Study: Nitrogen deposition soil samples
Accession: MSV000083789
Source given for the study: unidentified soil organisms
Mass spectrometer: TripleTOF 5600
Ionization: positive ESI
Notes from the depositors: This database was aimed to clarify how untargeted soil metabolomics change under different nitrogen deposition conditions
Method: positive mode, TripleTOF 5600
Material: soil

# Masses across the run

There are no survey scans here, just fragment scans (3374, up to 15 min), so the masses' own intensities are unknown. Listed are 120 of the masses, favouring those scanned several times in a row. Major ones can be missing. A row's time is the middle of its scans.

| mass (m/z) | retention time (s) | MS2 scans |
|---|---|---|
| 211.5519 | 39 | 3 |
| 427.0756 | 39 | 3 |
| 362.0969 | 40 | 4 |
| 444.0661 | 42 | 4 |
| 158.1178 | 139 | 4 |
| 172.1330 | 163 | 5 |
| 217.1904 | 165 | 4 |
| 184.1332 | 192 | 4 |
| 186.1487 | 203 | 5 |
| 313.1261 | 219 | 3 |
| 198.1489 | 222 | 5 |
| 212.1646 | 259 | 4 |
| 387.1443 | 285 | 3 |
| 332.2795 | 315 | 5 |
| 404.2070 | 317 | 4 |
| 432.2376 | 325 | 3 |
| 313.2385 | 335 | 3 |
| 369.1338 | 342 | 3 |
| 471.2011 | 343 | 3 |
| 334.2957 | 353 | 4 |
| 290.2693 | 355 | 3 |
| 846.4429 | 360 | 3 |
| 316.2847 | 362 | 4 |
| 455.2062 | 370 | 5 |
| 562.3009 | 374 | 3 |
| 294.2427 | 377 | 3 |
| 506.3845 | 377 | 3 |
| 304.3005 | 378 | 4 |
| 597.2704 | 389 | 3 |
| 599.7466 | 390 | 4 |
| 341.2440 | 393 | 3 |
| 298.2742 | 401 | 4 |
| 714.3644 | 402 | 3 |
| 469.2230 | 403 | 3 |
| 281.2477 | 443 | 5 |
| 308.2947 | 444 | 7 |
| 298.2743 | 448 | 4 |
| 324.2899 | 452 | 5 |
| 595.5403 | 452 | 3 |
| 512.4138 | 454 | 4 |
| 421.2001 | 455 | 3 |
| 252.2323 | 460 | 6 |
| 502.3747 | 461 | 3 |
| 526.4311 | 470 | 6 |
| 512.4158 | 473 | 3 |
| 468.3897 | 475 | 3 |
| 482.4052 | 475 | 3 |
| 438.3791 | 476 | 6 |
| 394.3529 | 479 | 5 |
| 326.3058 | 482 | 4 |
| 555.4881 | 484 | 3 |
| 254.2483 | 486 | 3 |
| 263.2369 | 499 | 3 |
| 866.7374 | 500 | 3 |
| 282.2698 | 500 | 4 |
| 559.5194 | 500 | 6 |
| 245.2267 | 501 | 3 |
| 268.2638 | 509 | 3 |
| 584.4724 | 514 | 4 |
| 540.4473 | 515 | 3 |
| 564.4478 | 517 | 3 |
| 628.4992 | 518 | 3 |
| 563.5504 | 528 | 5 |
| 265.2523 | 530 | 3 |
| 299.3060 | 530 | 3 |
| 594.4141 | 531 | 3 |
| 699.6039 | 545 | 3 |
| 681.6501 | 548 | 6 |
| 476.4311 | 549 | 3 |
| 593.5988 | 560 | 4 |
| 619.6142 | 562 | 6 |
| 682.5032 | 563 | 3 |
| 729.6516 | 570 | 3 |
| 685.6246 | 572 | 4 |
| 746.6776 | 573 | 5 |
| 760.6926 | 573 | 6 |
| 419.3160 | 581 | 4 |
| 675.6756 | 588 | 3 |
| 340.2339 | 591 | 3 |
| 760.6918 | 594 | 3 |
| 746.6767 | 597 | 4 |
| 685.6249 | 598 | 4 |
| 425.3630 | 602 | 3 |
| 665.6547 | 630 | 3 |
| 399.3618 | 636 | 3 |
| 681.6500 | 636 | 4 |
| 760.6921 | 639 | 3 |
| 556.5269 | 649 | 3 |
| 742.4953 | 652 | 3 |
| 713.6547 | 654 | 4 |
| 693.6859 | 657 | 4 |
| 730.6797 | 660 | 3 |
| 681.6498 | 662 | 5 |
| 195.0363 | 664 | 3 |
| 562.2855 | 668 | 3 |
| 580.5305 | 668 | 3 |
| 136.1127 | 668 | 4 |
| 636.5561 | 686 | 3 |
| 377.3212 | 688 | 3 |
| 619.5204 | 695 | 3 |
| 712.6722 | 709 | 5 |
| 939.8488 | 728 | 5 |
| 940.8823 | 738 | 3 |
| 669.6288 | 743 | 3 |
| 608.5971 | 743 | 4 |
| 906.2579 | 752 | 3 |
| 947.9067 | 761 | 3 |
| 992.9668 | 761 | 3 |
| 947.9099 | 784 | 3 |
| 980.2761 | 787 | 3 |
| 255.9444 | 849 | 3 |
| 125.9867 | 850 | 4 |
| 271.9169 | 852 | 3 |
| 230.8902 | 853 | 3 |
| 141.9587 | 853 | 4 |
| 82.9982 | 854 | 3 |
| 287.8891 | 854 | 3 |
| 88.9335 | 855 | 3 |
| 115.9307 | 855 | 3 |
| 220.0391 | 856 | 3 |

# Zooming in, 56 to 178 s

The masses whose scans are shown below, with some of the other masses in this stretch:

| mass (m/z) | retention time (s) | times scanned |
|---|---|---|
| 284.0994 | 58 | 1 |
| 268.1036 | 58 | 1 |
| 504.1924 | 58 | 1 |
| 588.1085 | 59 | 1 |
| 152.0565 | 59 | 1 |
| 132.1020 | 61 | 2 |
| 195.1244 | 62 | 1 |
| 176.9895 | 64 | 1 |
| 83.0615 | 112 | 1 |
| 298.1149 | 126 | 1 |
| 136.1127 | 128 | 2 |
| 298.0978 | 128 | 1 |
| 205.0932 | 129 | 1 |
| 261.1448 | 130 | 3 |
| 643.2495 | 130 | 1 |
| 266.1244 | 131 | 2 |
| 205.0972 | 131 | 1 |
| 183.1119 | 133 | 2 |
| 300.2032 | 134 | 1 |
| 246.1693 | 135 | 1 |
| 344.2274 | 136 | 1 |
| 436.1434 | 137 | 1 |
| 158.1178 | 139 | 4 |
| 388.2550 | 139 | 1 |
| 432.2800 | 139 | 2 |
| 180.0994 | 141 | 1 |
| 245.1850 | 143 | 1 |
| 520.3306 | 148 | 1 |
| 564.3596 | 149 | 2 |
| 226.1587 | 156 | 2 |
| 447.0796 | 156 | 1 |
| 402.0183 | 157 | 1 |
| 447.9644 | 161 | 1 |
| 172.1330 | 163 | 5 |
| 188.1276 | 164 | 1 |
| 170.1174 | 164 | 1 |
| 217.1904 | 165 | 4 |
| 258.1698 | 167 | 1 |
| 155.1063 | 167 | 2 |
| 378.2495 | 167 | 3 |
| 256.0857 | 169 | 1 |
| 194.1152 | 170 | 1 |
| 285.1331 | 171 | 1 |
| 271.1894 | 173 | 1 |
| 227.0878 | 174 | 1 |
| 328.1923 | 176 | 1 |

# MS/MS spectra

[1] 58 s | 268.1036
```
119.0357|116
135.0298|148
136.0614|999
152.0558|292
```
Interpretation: Precursor loses C5H8O4 to 136.0614. [M+H]+ of C10H13N5O4; probably Adenosine, Nc1ncnc2c1ncn2C1OC(CO)C(O)C1O or a near isomer. (p = 0.82).
Ranked candidates for C10H13N5O4 [M+H]+:
41% Adenosine, Nc1ncnc2c1ncn2C1OC(CO)C(O)C1O
59% not listed

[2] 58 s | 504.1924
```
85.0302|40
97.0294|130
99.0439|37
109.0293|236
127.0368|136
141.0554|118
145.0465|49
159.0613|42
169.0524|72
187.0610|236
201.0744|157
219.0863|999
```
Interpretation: Assigned ions: 219.0863 C9H15O6+, 187.0610 C8H11O5+, 109.0293 C6H5O2+. Likely formula C18H30O15 ([M+NH4]+, ion C18H34NO15+). (p = 0.95)

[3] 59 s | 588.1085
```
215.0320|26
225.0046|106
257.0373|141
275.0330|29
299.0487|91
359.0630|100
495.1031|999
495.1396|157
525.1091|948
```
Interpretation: Unknown.

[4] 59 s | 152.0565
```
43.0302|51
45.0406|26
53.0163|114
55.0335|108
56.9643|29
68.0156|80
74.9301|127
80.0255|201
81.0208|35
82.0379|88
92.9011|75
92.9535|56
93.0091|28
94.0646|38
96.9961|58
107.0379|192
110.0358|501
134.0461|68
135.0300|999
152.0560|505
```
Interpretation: Precursor loses NH3 to 135.0300. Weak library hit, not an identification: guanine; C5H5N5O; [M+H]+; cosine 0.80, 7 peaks.

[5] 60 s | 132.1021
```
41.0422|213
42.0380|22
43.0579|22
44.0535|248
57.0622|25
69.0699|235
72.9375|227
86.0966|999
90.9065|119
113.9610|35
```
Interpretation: Precursor loses CH2O2 to 86.0966. Likely formula C6H13NO2 ([M+H]+, ion C6H14NO2+). This scan alone may not settle the call. (p = 0.92)

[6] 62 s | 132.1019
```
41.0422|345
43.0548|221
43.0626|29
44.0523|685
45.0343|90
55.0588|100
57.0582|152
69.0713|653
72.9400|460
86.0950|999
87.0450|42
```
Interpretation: Fragments: 86.0950 C5H12N+, 69.0713 C5H9+, 45.0343 C2H5O+, 43.0548 C3H7+. [M+H]+ of C6H13NO2; a weak lead is Leucine, CC(C)CC(N)C(=O)O or something close to it. (p = 0.62) Class: Carboxylic acids and derivatives.

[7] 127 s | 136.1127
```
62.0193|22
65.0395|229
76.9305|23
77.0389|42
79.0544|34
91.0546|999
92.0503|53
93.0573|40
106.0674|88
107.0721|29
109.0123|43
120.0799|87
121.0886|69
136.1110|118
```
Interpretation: Composition C9H14N+; not identified further. (p = 1.00)

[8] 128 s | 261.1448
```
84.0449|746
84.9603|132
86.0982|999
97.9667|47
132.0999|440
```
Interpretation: Composition C11H21N2O5+; not identified further. This scan alone may not settle the call.

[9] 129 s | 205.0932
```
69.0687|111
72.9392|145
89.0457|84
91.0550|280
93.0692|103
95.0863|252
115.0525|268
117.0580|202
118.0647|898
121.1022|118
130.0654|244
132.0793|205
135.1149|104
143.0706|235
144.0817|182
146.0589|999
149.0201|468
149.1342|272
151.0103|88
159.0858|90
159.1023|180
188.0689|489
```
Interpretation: By mass alone: 144.0817 C10H10N+, 130.0654 C9H8N+, 69.0687 C5H9+.

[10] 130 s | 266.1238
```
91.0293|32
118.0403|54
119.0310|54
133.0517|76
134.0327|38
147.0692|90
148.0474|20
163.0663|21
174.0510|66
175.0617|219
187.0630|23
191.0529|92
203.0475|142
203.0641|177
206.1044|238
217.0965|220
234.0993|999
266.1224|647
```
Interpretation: Precursor loses CH4O to 234.0993, C2H4O2 to 206.1044, C3H9NO2 to 175.0617. Assigned ions: 234.0993 C10H12N5O2+, 206.1044 C9H12N5O+, 175.0617 C8H7N4O+, 133.0517 C6H5N4+. Likely formula C11H15N5O3 ([M+H]+, ion C11H16N5O3+). (p = 0.79)

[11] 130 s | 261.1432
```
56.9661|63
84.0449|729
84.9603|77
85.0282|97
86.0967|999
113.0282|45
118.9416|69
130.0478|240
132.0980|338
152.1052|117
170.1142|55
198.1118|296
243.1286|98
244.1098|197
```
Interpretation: [M+H]+ of C11H20N2O5; a weak lead is gamma-Glutamylleucine, CC(C)CC(NC(=O)CCC(N)C(=O)O)C(=O)O or something close to it. (p = 0.53). Class: Carboxylic acids and derivatives. This scan alone may not settle the call.
Ranked candidates for C11H20N2O5 [M+H]+:
35% gamma-Glutamylleucine, CC(C)CC(NC(=O)CCC(N)C(=O)O)C(=O)O
18% gamma-Glu-Ile, CCC(C)C(NC(=O)CCC(N)C(=O)O)C(=O)O
5% Glu-Leu, CC(C)CC(NC(=O)C(N)CCC(=O)O)C(=O)O
3% 2-[[(4S)-4-amino-4-carboxybutanoyl]amino]hexanoic acid, CCCCC(NC(=O)CCC(N)C(=O)O)C(=O)O
39% not listed

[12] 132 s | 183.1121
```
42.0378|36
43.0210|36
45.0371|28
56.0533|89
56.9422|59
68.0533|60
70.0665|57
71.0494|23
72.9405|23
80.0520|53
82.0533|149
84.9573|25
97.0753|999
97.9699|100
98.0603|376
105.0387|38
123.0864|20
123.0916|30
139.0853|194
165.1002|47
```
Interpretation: Composition C9H15N2O2+; not identified further. (p = 0.99)

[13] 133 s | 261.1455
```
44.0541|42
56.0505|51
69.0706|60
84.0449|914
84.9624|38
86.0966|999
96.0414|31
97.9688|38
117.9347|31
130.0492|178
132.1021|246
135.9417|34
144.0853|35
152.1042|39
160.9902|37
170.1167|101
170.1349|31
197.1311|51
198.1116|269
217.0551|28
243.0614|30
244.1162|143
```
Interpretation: Fragment formulas: 198.1116 C10H16NO3+, 132.1021 C6H14NO2+, 86.0966 C5H12N+, 84.0449 C4H6NO+. [M+H]+ of C11H20N2O5. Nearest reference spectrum gamma-Glutamylleucine, CC(C)CC(NC(=O)CCC(N)C(=O)O)C(=O)O; the fit is partial, so an isomer is as likely. (Organic acids and derivatives / Carboxylic acids and derivatives)

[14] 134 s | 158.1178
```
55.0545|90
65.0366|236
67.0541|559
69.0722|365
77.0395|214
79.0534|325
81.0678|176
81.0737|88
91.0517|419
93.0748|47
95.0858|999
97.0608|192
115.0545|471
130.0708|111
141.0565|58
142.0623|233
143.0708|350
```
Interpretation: Precursor loses C3H9NO2 to 67.0541. Tentative composition C8H16NO2+. This ion alone may not settle the call.

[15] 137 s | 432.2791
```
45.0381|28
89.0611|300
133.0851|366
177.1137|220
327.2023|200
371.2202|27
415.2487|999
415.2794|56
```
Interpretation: Fragments: 327.2023 C14H31O8+, 177.1137 C8H17O4+, 133.0851 C6H13O3+, 89.0611 C4H9O2+. Composition C18H42NO10+; not identified further. (p = 1.00) Class: Organooxygen compounds.

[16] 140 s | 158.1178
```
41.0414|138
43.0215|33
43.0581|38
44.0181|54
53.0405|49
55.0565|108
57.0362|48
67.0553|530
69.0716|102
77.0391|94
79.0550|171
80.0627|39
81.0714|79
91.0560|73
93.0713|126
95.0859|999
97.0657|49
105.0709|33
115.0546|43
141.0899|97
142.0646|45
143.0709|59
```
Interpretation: Composition C8H16NO2+; not identified further. (p = 1.00) Class: Oxanes.

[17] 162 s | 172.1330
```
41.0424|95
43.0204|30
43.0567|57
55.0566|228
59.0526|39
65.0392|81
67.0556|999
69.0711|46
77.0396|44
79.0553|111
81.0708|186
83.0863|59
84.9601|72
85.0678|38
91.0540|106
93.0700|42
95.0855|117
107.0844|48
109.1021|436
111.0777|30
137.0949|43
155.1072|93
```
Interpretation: Composition C9H18NO2+; not identified further. (p = 1.00)

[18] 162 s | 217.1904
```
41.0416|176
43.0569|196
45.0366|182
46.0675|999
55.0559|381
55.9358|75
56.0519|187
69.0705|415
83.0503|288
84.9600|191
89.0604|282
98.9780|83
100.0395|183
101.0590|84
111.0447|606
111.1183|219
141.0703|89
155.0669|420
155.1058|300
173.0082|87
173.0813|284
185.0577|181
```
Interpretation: By mass alone: 111.1183 C8H15+, 89.0604 C4H9O2+, 69.0705 C5H9+.

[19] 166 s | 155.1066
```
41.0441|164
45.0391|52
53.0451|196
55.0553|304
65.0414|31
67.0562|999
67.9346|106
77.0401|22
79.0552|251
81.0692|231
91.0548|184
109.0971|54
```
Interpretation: Composition C9H15O2+; not identified further. This scan alone may not settle the call. Some main peaks are unassigned, so the spectrum may be mixed.

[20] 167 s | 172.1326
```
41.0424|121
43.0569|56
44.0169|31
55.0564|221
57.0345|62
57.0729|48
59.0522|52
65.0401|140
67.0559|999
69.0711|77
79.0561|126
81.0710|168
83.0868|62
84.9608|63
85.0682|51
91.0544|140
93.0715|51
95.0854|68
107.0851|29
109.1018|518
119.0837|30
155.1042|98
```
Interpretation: Composition C9H18NO2+; not identified further. This scan alone may not settle the call. Some main peaks are unassigned, so the spectrum may be mixed.

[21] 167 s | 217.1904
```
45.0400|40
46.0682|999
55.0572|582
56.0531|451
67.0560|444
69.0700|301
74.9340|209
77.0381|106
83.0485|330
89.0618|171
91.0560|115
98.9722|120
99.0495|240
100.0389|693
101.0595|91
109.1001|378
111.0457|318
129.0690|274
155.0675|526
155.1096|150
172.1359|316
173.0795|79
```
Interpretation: By mass alone: 69.0700 C5H9+.

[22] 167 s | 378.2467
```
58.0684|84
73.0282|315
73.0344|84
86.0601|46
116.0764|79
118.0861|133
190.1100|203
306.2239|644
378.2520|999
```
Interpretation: Tentative composition C18H36NO7+. This scan alone may not settle the call.

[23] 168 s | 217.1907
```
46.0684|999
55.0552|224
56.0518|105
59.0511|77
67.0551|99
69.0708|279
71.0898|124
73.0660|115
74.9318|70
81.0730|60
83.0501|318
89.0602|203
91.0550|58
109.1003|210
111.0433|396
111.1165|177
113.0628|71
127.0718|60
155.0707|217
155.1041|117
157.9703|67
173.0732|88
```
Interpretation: By mass alone: 111.1165 C8H15+, 89.0602 C4H9O2+, 73.0660 C4H9O+, 69.0708 C5H9+, 55.0552 C4H7+.

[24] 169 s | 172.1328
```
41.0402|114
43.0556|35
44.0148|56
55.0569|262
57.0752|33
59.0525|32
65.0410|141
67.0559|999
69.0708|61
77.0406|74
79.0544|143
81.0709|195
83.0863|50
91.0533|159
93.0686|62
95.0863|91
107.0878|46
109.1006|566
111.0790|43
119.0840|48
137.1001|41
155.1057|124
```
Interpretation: Precursor loses NH3 to 155.1057. Assigned ions: 109.1006 C8H13+, 81.0709 C6H9+. Composition C9H18NO2+; not identified further. Some main peaks are unassigned, so the spectrum may be mixed.

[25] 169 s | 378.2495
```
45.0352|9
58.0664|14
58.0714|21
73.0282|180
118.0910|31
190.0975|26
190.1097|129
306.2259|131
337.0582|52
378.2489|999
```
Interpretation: Fragments: 306.2259 C15H32NO5+, 73.0282 C3H5O2+. Tentative composition C18H36NO7+. (p = 0.83)

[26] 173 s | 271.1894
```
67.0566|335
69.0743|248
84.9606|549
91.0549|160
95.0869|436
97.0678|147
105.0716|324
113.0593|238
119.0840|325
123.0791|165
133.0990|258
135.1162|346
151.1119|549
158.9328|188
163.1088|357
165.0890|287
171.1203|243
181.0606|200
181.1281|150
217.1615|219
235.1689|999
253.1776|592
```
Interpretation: Precursor loses H2O to 253.1776, 2 H2O to 235.1689. Assigned ions: 253.1776 C15H25O3+, 235.1689 C15H23O2+, 151.1119 C10H15O+, 135.1162 C10H15+, 119.0840 C9H11+, 95.0869 C7H11+. Tentative composition C15H27O4+.

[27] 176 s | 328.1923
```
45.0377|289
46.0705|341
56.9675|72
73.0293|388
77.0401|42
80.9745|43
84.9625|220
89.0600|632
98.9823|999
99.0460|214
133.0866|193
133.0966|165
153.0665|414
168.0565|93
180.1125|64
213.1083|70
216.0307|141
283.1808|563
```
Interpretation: Tentative composition C20H26NO3+. The call may need more than this one scan. Some main peaks are unassigned, so the spectrum may be mixed.

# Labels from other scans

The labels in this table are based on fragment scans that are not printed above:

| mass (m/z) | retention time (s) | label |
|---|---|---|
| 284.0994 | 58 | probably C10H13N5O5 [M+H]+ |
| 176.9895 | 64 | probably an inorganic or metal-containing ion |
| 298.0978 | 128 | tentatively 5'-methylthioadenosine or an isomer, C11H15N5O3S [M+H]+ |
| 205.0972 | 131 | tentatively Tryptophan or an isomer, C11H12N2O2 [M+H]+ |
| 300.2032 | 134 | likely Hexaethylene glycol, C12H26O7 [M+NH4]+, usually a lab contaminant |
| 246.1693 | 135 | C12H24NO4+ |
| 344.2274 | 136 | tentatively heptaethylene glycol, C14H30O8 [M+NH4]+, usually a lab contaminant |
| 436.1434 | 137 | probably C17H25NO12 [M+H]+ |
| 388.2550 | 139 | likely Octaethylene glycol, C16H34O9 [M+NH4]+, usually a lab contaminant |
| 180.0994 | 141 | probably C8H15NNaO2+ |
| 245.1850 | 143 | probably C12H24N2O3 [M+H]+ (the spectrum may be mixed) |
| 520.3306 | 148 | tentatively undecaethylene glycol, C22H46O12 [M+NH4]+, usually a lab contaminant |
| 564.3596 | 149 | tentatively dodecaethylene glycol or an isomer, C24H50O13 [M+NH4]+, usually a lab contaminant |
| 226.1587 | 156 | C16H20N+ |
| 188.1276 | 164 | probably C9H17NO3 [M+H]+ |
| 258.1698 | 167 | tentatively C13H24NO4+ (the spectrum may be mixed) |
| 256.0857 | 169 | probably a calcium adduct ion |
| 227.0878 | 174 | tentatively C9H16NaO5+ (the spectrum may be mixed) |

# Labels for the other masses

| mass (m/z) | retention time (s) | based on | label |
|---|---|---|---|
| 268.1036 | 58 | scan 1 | likely Adenosine or an isomer, C10H13N5O4 [M+H]+ |
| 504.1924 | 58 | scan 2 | probably C18H30O15 [M+NH4]+ |
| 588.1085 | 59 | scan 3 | not assigned |
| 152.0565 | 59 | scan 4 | not assigned |
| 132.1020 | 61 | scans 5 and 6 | tentatively Leucine or an isomer, C6H13NO2 [M+H]+ |
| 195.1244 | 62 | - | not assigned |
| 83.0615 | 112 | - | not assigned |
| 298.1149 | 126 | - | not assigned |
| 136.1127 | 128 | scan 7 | C9H14N+ |
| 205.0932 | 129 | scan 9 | not assigned |
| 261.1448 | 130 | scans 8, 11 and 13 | tentatively gamma-Glutamylleucine or an isomer, C11H20N2O5 [M+H]+ |
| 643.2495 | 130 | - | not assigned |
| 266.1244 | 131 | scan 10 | probably C11H15N5O3 [M+H]+ |
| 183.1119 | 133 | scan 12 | C9H15N2O2+ |
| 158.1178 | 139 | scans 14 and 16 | tentatively C8H16NO2+ |
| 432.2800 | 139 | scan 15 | C18H42NO10+ |
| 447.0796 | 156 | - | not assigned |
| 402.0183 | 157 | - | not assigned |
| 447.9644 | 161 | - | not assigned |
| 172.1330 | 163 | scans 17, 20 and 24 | C9H18NO2+ |
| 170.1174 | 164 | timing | probably [M+H-H2O]+ of the molecule that gives 188.1276 (C9H17NO3) |
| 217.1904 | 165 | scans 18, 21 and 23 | not assigned |
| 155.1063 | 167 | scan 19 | probably C9H15O2+ (the spectrum may be mixed) |
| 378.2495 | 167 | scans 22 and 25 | tentatively C18H36NO7+ |
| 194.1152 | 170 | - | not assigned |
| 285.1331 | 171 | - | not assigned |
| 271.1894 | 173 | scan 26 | tentatively C15H27O4+ |
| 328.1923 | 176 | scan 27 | tentatively C20H26NO3+ (the spectrum may be mixed) |

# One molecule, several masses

- At 164 s, 2 masses probably come from one molecule, C9H17NO3: 188.1276 [M+H]+ and 170.1174 [M+H-H2O]+.